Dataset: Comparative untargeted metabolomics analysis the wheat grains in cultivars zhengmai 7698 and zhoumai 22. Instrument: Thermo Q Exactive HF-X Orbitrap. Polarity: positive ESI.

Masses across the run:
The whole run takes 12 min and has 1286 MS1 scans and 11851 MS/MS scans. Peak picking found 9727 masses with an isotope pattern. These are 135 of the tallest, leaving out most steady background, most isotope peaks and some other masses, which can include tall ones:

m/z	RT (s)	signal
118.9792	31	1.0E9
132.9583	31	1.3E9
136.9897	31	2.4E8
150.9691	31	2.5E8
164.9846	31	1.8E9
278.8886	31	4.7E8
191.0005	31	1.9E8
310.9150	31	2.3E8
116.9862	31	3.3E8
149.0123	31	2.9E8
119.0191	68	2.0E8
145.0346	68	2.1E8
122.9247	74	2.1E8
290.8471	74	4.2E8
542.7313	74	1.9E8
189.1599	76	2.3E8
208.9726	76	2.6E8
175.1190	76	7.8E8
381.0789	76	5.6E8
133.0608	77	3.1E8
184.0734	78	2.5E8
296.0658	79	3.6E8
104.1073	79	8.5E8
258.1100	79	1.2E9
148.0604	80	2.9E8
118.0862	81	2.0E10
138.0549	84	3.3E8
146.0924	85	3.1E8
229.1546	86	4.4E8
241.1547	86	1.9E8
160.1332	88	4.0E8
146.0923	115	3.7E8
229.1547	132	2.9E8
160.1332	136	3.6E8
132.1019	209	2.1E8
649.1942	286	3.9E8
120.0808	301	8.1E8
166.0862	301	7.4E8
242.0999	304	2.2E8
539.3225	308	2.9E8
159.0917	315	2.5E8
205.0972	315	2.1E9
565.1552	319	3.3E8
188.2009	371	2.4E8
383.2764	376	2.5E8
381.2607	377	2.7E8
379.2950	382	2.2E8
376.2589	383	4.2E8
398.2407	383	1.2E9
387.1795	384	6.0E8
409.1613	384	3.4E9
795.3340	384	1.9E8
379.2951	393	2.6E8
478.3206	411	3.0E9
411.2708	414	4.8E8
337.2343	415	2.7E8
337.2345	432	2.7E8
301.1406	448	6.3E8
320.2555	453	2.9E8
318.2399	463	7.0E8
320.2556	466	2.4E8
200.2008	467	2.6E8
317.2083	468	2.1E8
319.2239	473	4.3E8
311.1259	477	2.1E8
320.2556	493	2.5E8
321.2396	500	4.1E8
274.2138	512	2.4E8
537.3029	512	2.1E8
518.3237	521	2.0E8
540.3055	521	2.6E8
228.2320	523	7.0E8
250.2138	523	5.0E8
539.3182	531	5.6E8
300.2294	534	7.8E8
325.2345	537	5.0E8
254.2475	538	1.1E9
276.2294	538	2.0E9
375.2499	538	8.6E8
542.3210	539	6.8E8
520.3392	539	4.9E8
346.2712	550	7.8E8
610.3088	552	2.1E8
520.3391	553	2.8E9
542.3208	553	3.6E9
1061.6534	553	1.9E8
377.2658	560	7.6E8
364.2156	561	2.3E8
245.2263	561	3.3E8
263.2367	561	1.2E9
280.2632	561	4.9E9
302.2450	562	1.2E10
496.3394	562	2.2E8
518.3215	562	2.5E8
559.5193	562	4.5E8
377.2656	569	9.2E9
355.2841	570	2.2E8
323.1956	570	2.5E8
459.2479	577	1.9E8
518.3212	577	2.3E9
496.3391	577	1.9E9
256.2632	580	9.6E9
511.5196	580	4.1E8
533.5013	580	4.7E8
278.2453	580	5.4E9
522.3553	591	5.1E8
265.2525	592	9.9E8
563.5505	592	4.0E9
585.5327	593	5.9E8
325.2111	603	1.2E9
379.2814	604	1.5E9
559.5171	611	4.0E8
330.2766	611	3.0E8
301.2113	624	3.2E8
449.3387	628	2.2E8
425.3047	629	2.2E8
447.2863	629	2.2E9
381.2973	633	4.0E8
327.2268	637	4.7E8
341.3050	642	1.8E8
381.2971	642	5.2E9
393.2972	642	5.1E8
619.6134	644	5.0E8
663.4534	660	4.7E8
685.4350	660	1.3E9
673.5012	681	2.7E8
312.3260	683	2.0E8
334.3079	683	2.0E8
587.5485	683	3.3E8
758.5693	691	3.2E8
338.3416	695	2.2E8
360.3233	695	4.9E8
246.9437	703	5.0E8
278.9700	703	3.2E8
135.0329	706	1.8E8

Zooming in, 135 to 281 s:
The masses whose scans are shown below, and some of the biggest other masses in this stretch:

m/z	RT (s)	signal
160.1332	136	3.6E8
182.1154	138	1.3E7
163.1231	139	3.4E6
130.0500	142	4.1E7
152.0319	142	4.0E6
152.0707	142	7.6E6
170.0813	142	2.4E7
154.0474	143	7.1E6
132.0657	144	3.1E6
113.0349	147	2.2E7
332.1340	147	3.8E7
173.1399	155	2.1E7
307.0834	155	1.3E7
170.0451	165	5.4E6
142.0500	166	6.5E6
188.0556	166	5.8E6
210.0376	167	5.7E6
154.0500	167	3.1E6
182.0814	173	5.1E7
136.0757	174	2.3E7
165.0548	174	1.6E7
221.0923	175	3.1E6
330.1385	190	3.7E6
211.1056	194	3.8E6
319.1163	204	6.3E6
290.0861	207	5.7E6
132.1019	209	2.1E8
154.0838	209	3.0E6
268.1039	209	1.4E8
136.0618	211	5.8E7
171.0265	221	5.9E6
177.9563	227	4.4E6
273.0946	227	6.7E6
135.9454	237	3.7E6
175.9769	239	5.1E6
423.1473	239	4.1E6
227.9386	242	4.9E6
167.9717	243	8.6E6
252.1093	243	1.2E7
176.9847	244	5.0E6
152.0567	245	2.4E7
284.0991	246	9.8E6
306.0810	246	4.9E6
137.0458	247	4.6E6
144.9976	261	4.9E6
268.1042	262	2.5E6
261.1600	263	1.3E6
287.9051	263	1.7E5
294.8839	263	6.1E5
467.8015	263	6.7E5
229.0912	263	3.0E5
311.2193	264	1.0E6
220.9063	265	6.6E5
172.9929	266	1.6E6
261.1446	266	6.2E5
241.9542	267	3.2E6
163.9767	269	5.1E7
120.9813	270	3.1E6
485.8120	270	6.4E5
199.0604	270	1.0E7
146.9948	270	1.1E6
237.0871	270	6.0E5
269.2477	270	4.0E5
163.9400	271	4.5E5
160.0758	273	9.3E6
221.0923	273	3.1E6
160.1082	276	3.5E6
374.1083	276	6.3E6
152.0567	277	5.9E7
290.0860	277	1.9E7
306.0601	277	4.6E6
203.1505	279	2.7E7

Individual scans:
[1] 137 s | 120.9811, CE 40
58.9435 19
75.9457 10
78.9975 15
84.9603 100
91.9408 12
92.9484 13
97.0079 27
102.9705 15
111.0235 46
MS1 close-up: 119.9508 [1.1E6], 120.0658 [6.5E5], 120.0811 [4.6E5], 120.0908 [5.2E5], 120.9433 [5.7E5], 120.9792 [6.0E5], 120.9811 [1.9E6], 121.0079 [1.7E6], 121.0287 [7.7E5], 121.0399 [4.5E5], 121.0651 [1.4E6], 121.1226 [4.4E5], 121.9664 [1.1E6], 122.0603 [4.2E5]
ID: Reads as inorganic or metal-containing ion. A better scan would help confirm this. The spectrum may be mixed.

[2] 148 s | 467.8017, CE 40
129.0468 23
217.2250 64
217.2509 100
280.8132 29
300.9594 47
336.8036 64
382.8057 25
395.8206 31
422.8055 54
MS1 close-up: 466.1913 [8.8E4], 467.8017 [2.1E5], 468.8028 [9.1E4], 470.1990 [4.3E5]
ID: Reads as inorganic or metal-containing ion.

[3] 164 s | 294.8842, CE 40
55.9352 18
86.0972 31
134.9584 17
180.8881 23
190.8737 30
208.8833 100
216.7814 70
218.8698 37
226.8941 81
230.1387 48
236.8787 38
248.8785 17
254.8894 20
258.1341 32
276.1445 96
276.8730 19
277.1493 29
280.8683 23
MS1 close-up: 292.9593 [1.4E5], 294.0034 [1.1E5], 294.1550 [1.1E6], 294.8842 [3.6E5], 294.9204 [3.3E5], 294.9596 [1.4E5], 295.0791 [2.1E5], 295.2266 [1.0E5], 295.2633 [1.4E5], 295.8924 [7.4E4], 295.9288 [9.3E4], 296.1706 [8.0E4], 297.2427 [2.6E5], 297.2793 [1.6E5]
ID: Probably not a sample metabolite as such: iron adduct ion, Fe2C4H7O8+. The spectrum may be mixed.

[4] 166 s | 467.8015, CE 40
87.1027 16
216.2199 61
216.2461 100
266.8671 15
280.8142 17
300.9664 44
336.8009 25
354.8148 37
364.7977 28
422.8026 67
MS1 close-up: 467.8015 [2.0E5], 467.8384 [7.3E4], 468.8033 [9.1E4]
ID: Reads as inorganic or metal-containing ion.

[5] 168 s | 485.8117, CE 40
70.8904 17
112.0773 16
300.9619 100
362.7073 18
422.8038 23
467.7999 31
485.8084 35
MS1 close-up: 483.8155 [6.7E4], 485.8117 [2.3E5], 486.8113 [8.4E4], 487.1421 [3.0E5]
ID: Reads as inorganic or metal-containing ion. A better scan would help confirm this.

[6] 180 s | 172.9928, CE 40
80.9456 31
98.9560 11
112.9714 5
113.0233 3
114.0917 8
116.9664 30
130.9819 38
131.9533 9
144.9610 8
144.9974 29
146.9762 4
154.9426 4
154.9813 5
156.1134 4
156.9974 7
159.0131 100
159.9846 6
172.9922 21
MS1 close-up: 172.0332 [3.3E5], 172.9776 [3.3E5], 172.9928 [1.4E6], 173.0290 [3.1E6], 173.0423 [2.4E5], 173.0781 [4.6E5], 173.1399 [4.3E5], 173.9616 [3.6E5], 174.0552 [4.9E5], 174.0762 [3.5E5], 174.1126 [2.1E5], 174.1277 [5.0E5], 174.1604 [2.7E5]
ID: Reads as inorganic or metal-containing ion. The spectrum may be mixed.

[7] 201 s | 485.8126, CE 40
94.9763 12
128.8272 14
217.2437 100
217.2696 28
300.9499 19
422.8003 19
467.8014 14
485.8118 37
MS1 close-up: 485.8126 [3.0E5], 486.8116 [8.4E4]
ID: Reads as inorganic or metal-containing ion. A better scan would help confirm this.

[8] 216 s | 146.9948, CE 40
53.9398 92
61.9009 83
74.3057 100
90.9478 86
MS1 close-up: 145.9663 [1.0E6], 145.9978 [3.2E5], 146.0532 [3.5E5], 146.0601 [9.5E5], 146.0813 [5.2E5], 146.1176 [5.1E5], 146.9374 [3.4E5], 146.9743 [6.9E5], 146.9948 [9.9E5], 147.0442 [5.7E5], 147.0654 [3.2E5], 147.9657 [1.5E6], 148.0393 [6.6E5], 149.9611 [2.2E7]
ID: Reads as inorganic or metal-containing ion. A better scan would help confirm this. The spectrum may be mixed.

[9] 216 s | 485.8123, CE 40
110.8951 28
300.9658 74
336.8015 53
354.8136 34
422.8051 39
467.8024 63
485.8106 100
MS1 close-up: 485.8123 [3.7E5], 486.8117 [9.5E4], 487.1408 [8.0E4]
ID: Reads as inorganic or metal-containing ion.

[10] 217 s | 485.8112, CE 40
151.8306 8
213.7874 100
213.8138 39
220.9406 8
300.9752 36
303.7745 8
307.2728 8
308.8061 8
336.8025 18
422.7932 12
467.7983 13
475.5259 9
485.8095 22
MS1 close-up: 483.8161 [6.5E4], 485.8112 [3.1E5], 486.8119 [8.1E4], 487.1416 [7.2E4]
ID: Reads as inorganic or metal-containing ion.

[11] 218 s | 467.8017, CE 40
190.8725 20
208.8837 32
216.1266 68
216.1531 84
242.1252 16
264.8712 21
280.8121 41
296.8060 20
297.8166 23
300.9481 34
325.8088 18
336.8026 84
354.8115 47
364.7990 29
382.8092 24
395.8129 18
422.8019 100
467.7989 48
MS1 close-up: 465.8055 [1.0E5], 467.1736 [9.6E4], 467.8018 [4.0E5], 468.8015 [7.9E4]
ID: Reads as inorganic or metal-containing ion.

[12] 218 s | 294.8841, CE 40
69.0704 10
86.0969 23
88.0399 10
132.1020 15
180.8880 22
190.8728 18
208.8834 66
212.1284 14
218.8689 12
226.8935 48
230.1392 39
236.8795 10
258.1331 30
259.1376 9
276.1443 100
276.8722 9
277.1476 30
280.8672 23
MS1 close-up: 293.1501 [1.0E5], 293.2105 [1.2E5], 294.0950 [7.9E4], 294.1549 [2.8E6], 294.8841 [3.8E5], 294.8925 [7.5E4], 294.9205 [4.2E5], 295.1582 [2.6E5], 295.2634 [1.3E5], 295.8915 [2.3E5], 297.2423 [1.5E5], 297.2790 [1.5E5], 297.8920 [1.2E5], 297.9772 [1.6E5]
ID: Probably not a sample metabolite as such: iron adduct ion, Fe2C4H7O8+. The spectrum may be mixed.

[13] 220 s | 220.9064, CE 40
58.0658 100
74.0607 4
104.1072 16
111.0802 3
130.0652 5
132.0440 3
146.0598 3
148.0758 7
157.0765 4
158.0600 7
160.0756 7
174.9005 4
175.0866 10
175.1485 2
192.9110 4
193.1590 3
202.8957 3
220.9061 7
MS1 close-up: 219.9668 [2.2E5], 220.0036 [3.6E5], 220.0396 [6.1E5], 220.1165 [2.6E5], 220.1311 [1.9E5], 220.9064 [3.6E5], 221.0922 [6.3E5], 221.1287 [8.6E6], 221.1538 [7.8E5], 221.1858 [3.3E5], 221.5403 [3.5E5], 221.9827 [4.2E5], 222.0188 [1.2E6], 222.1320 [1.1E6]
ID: No confident match or formula. The spectrum may be mixed.

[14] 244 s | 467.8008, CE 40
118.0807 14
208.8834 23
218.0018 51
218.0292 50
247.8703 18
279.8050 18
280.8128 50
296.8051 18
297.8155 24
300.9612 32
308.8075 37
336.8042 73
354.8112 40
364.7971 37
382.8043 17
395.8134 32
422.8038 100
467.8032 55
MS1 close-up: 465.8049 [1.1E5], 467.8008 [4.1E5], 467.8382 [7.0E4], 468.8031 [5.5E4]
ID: Reads as inorganic or metal-containing ion.

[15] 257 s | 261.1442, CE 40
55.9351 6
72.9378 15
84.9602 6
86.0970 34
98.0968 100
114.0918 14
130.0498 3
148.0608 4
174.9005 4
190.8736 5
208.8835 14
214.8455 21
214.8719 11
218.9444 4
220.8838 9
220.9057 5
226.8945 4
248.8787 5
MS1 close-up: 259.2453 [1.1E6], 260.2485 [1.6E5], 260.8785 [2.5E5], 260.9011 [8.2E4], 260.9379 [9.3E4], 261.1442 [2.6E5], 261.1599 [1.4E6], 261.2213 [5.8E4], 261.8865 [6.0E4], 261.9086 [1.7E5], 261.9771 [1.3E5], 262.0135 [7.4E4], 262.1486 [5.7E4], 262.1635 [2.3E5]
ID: Ranked ion formulas (unconfirmed): C11H21N2O5+ 0.23. By mass alone: 114.0918 C6H12NO+, 98.0968 C6H12N+, 86.0970 C5H12N+. Possible markers: 86.0970 (leucine or isoleucine immonium). The spectrum may be mixed.

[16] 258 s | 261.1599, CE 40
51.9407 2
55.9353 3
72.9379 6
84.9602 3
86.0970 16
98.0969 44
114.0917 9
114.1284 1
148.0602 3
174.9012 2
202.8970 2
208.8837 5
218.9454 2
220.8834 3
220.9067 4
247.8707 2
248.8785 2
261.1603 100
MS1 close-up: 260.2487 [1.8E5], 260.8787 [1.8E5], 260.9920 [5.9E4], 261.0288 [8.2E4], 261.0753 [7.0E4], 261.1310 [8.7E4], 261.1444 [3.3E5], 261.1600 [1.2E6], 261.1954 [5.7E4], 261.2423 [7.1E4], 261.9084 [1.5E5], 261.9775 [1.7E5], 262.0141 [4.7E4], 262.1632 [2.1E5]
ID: Tentative composition C15H21N2O2+. This spectrum alone may not be enough to confirm it.
Fragment ions:
- 261.1603: C15H21N2O2+ (precursor)
- 114.0917: C6H12NO+
- 98.0969: C6H12N+
- 86.0970: C5H12N+

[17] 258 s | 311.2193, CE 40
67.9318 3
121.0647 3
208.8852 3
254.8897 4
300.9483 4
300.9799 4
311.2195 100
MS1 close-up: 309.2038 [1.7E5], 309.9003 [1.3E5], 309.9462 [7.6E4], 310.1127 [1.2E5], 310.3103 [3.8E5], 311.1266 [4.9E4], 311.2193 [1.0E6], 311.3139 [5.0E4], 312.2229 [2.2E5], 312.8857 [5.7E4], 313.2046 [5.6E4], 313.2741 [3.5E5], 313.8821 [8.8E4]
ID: Tentative composition C16H32NaO4+. Another ion of the same compound would help confirm this.

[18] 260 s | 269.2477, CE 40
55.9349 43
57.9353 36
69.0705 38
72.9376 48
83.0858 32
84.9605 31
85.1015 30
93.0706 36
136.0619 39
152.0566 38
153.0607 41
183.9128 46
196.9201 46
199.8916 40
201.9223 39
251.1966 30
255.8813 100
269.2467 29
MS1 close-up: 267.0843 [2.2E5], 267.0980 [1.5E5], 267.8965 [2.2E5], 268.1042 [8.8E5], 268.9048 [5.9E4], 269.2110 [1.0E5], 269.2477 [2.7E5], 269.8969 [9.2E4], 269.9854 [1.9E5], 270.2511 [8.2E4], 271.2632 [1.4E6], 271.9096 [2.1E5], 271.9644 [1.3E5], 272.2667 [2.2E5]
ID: By mass alone: 85.1015 C6H13+, 83.0858 C6H11+, 69.0705 C5H9+. The spectrum may be mixed.

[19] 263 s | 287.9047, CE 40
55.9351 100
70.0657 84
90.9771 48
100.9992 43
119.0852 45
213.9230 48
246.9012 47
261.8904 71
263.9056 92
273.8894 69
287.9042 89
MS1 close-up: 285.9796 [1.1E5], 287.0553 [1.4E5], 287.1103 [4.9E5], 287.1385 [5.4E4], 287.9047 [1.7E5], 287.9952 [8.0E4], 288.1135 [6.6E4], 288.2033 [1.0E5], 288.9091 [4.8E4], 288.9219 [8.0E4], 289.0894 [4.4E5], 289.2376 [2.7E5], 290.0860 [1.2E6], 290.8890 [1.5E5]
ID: Reads as inorganic or metal-containing ion. The spectrum may be mixed.

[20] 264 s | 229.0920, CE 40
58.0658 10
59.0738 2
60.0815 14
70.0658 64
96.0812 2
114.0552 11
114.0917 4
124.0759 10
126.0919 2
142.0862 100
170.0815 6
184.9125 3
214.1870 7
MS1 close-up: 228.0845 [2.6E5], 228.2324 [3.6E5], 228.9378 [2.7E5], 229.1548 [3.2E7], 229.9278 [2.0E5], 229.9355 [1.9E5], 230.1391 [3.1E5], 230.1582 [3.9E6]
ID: By mass alone: 114.0552 C5H8NO2+, 70.0658 C4H8N+, 60.0815 C3H10N+, 58.0658 C3H8N+. Possible markers: 70.0658 (proline immonium). The spectrum may be mixed.

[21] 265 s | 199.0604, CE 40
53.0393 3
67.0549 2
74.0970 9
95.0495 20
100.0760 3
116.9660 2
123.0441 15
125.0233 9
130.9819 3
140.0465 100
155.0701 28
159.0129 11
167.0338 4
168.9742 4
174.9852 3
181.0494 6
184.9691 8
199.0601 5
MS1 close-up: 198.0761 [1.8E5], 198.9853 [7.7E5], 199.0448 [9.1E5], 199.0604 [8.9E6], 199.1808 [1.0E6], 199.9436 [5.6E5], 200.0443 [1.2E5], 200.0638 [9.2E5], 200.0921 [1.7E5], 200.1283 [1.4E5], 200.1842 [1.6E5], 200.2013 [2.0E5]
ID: Level 2: Syringic acid | C9H10O5 | [M+H]+ | COc1cc(C(=O)O)cc(OC)c1O. Class: Benzene and substituted derivatives.
Fragment ions:
- 199.0601: C9H11O5+ (precursor)
- 181.0494: C9H9O4+ loss of H2O
- 167.0338: C8H7O4+ loss of CH4O
- 155.0701: C8H11O3+ loss of CO2
- 140.0465: C7H8O3+•
- 125.0233: C6H5O3+ loss of C3H6O2
- 123.0441: C7H7O2+ loss of C2H4O3
- 95.0495: C6H7O+
- 67.0549: C5H7+
- 53.0393: C4H5+

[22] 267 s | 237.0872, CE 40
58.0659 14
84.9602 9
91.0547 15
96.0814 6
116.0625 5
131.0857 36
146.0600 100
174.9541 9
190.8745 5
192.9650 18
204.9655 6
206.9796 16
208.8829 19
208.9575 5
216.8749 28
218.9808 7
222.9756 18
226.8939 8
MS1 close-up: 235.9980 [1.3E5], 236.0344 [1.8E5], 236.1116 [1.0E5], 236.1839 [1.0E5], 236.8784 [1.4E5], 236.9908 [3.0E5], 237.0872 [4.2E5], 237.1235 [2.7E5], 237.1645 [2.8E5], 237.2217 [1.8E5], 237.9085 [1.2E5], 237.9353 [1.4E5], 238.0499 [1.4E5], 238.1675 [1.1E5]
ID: Tentative composition C11H13N2O4+. The spectrum may be mixed.
Possible structures for C11H12N2O4 [M+H]+ (probability):
- Formylkynurenine, NC(CC(=O)c1ccccc1NC=O)C(=O)O: 10%
- 4-(2-aminophenyl)-2-formamido-4-oxobutanoic acid, Nc1ccccc1C(=O)CC(NC=O)C(=O)O: 3%
- 3-(3-hydroxy-2-oxo-2,3-dihydro-1H-indol-3-yl)-alanine, NC(CC1(O)C(=O)Nc2ccccc21)C(=O)O: 3%
- none of these: 84%
Fragment ions:
- 146.0600: C9H8NO+ loss of C2H5NO3
- 131.0857: C10H11+
- 96.0814: C6H10N+
- 91.0547: C7H7+
- 58.0659: C3H8N+

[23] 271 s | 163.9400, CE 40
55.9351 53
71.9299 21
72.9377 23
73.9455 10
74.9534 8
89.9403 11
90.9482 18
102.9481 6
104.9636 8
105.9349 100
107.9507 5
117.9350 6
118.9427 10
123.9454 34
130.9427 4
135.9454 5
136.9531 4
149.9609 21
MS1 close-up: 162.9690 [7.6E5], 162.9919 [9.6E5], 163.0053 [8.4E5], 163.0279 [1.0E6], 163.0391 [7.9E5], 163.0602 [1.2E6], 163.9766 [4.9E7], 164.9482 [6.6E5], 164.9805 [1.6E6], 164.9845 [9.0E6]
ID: Reads as inorganic or metal-containing ion. The spectrum may be mixed.

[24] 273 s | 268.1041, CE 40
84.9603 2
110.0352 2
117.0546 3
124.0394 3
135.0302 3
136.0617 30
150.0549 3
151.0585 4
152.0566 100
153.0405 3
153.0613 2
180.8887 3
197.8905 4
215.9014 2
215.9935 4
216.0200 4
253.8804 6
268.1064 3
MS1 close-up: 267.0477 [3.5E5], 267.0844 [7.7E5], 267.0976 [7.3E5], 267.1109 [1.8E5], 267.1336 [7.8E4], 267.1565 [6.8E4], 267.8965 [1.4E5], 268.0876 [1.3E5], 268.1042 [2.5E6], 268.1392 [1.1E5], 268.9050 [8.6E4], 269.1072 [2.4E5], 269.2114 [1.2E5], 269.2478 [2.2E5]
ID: Ion formula C10H14N5O4+; adduct and structure open.
Fragment ions:
- 268.1064: C10H14N5O4+ (precursor)
- 152.0566: C5H6N5O+
- 136.0617: C5H6N5+

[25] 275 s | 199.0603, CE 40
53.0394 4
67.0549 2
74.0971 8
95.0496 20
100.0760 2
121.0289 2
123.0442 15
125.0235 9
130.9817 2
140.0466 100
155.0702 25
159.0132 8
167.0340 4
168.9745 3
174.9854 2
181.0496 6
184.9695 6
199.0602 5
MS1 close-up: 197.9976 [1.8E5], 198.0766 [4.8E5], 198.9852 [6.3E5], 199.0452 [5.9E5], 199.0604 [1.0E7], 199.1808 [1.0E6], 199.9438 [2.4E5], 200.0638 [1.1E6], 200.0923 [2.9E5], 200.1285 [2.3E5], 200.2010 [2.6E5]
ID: [M+H]+, C9H10O5, COc1cc(C(=O)O)cc(OC)c1O, Syringic acid [level 2] A positional isomer or stereoisomer could give the same spectrum. (Benzenoids > Benzene and substituted derivatives).
Fragment ions:
- 199.0602: C9H11O5+ (precursor)
- 181.0496: C9H9O4+ loss of H2O
- 167.0340: C8H7O4+ loss of CH4O
- 155.0702: C8H11O3+ loss of CO2
- 140.0466: C7H8O3+•
- 125.0235: C6H5O3+ loss of C3H6O2
- 123.0442: C7H7O2+ loss of C2H4O3
- 121.0289: C7H5O2+ loss of C2H6O3
- 95.0496: C6H7O+
- 67.0549: C5H7+
- 53.0394: C4H5+

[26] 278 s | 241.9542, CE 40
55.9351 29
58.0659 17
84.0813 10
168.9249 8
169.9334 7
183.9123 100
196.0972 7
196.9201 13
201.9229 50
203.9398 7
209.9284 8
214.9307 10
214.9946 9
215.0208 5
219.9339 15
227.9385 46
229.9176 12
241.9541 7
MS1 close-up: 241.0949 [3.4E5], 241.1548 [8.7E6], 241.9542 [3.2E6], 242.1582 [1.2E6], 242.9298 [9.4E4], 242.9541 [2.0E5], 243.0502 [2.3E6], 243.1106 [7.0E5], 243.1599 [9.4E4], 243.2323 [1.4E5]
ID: Reads as inorganic or metal-containing ion.

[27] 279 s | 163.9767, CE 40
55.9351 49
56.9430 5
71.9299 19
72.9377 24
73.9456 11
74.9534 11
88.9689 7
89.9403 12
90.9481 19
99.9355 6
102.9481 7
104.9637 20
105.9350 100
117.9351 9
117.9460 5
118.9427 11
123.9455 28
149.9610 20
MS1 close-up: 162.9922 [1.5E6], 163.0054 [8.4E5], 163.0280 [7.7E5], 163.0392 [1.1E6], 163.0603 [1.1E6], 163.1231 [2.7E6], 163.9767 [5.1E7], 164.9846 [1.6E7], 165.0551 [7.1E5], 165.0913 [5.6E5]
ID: Reads as inorganic or metal-containing ion.

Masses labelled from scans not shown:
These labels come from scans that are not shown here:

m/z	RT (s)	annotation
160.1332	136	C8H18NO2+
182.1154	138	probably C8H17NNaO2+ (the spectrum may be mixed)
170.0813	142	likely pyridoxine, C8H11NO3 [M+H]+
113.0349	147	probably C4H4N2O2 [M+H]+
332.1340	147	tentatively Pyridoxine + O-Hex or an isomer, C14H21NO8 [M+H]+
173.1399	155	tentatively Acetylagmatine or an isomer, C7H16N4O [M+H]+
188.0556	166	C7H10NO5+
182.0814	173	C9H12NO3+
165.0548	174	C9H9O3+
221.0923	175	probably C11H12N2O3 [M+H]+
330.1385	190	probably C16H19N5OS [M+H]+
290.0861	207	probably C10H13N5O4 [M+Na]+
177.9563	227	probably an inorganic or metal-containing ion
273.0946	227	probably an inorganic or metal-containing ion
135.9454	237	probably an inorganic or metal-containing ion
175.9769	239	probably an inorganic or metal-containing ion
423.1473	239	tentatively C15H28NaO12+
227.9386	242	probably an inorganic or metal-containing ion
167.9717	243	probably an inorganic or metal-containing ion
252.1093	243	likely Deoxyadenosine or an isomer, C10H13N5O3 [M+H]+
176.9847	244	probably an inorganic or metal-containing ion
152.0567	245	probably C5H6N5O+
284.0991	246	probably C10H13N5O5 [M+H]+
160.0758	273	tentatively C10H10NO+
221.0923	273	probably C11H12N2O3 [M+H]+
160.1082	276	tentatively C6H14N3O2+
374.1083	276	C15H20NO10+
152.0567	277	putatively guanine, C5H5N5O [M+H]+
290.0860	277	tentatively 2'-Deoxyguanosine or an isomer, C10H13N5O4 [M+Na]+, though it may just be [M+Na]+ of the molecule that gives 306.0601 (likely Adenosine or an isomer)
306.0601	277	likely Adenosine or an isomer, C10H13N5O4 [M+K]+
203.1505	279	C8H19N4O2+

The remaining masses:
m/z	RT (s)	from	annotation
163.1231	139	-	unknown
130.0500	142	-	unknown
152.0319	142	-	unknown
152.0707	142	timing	probably [M+H-H2O]+ of the molecule that gives 170.0813 (likely pyridoxine)
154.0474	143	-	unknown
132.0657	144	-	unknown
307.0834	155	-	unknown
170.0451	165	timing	probably [M+H-H2O]+ of the molecule that gives 188.0556 (C7H9NO5)
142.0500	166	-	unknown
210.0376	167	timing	probably [M+Na]+ of the molecule that gives 188.0556 (C7H9NO5)
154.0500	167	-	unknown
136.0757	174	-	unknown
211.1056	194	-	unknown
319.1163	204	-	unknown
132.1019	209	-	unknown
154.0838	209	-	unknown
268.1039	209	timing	probably [M+H]+ of the molecule that gives 290.0861 (C10H13N5O4)
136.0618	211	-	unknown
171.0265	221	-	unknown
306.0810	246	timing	probably [M+Na]+ of the molecule that gives 284.0991 (C10H13N5O5)
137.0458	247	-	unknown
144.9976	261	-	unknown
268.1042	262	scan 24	C10H14N5O4+
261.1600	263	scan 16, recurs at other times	tentatively C15H21N2O2+ (perhaps background, or a peak's tail)
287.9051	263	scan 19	probably an inorganic or metal-containing ion
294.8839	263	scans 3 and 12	probably an iron adduct ion
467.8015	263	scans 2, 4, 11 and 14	probably an inorganic or metal-containing ion
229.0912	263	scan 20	unknown
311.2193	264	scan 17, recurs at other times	tentatively C16H32NaO4+ (perhaps background, or a peak's tail)
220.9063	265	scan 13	unknown
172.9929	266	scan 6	probably an inorganic or metal-containing ion
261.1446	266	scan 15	unknown
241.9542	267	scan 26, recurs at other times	probably an inorganic or metal-containing ion (perhaps background, or a peak's tail)
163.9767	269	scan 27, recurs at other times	probably an inorganic or metal-containing ion (perhaps background, or a peak's tail)
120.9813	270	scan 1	probably an inorganic or metal-containing ion
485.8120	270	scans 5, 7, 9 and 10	probably an inorganic or metal-containing ion
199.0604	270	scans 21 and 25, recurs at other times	putatively Syringic acid, C9H10O5 [M+H]+ (perhaps background, or a peak's tail)
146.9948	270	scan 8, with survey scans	probably an isotope peak of 144.9976
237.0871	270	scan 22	tentatively C11H13N2O4+ (the spectrum may be mixed)
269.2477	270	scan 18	unknown
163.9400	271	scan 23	probably an inorganic or metal-containing ion

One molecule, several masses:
- At 142 s, 2 masses probably come from one molecule, likely pyridoxine (C8H11NO3): 170.0813 [M+H]+ and 152.0707 [M+H-H2O]+.
- At 166 s, 3 masses probably come from one molecule, C7H9NO5: 188.0556 [M+H]+, 210.0376 [M+Na]+ and 170.0451 [M+H-H2O]+.
- At 207 s, 2 masses probably come from one molecule, C10H13N5O4: 290.0861 [M+Na]+ and 268.1039 [M+H]+.
- At 246 s, 2 masses probably come from one molecule, C10H13N5O5: 284.0991 [M+H]+ and 306.0810 [M+Na]+.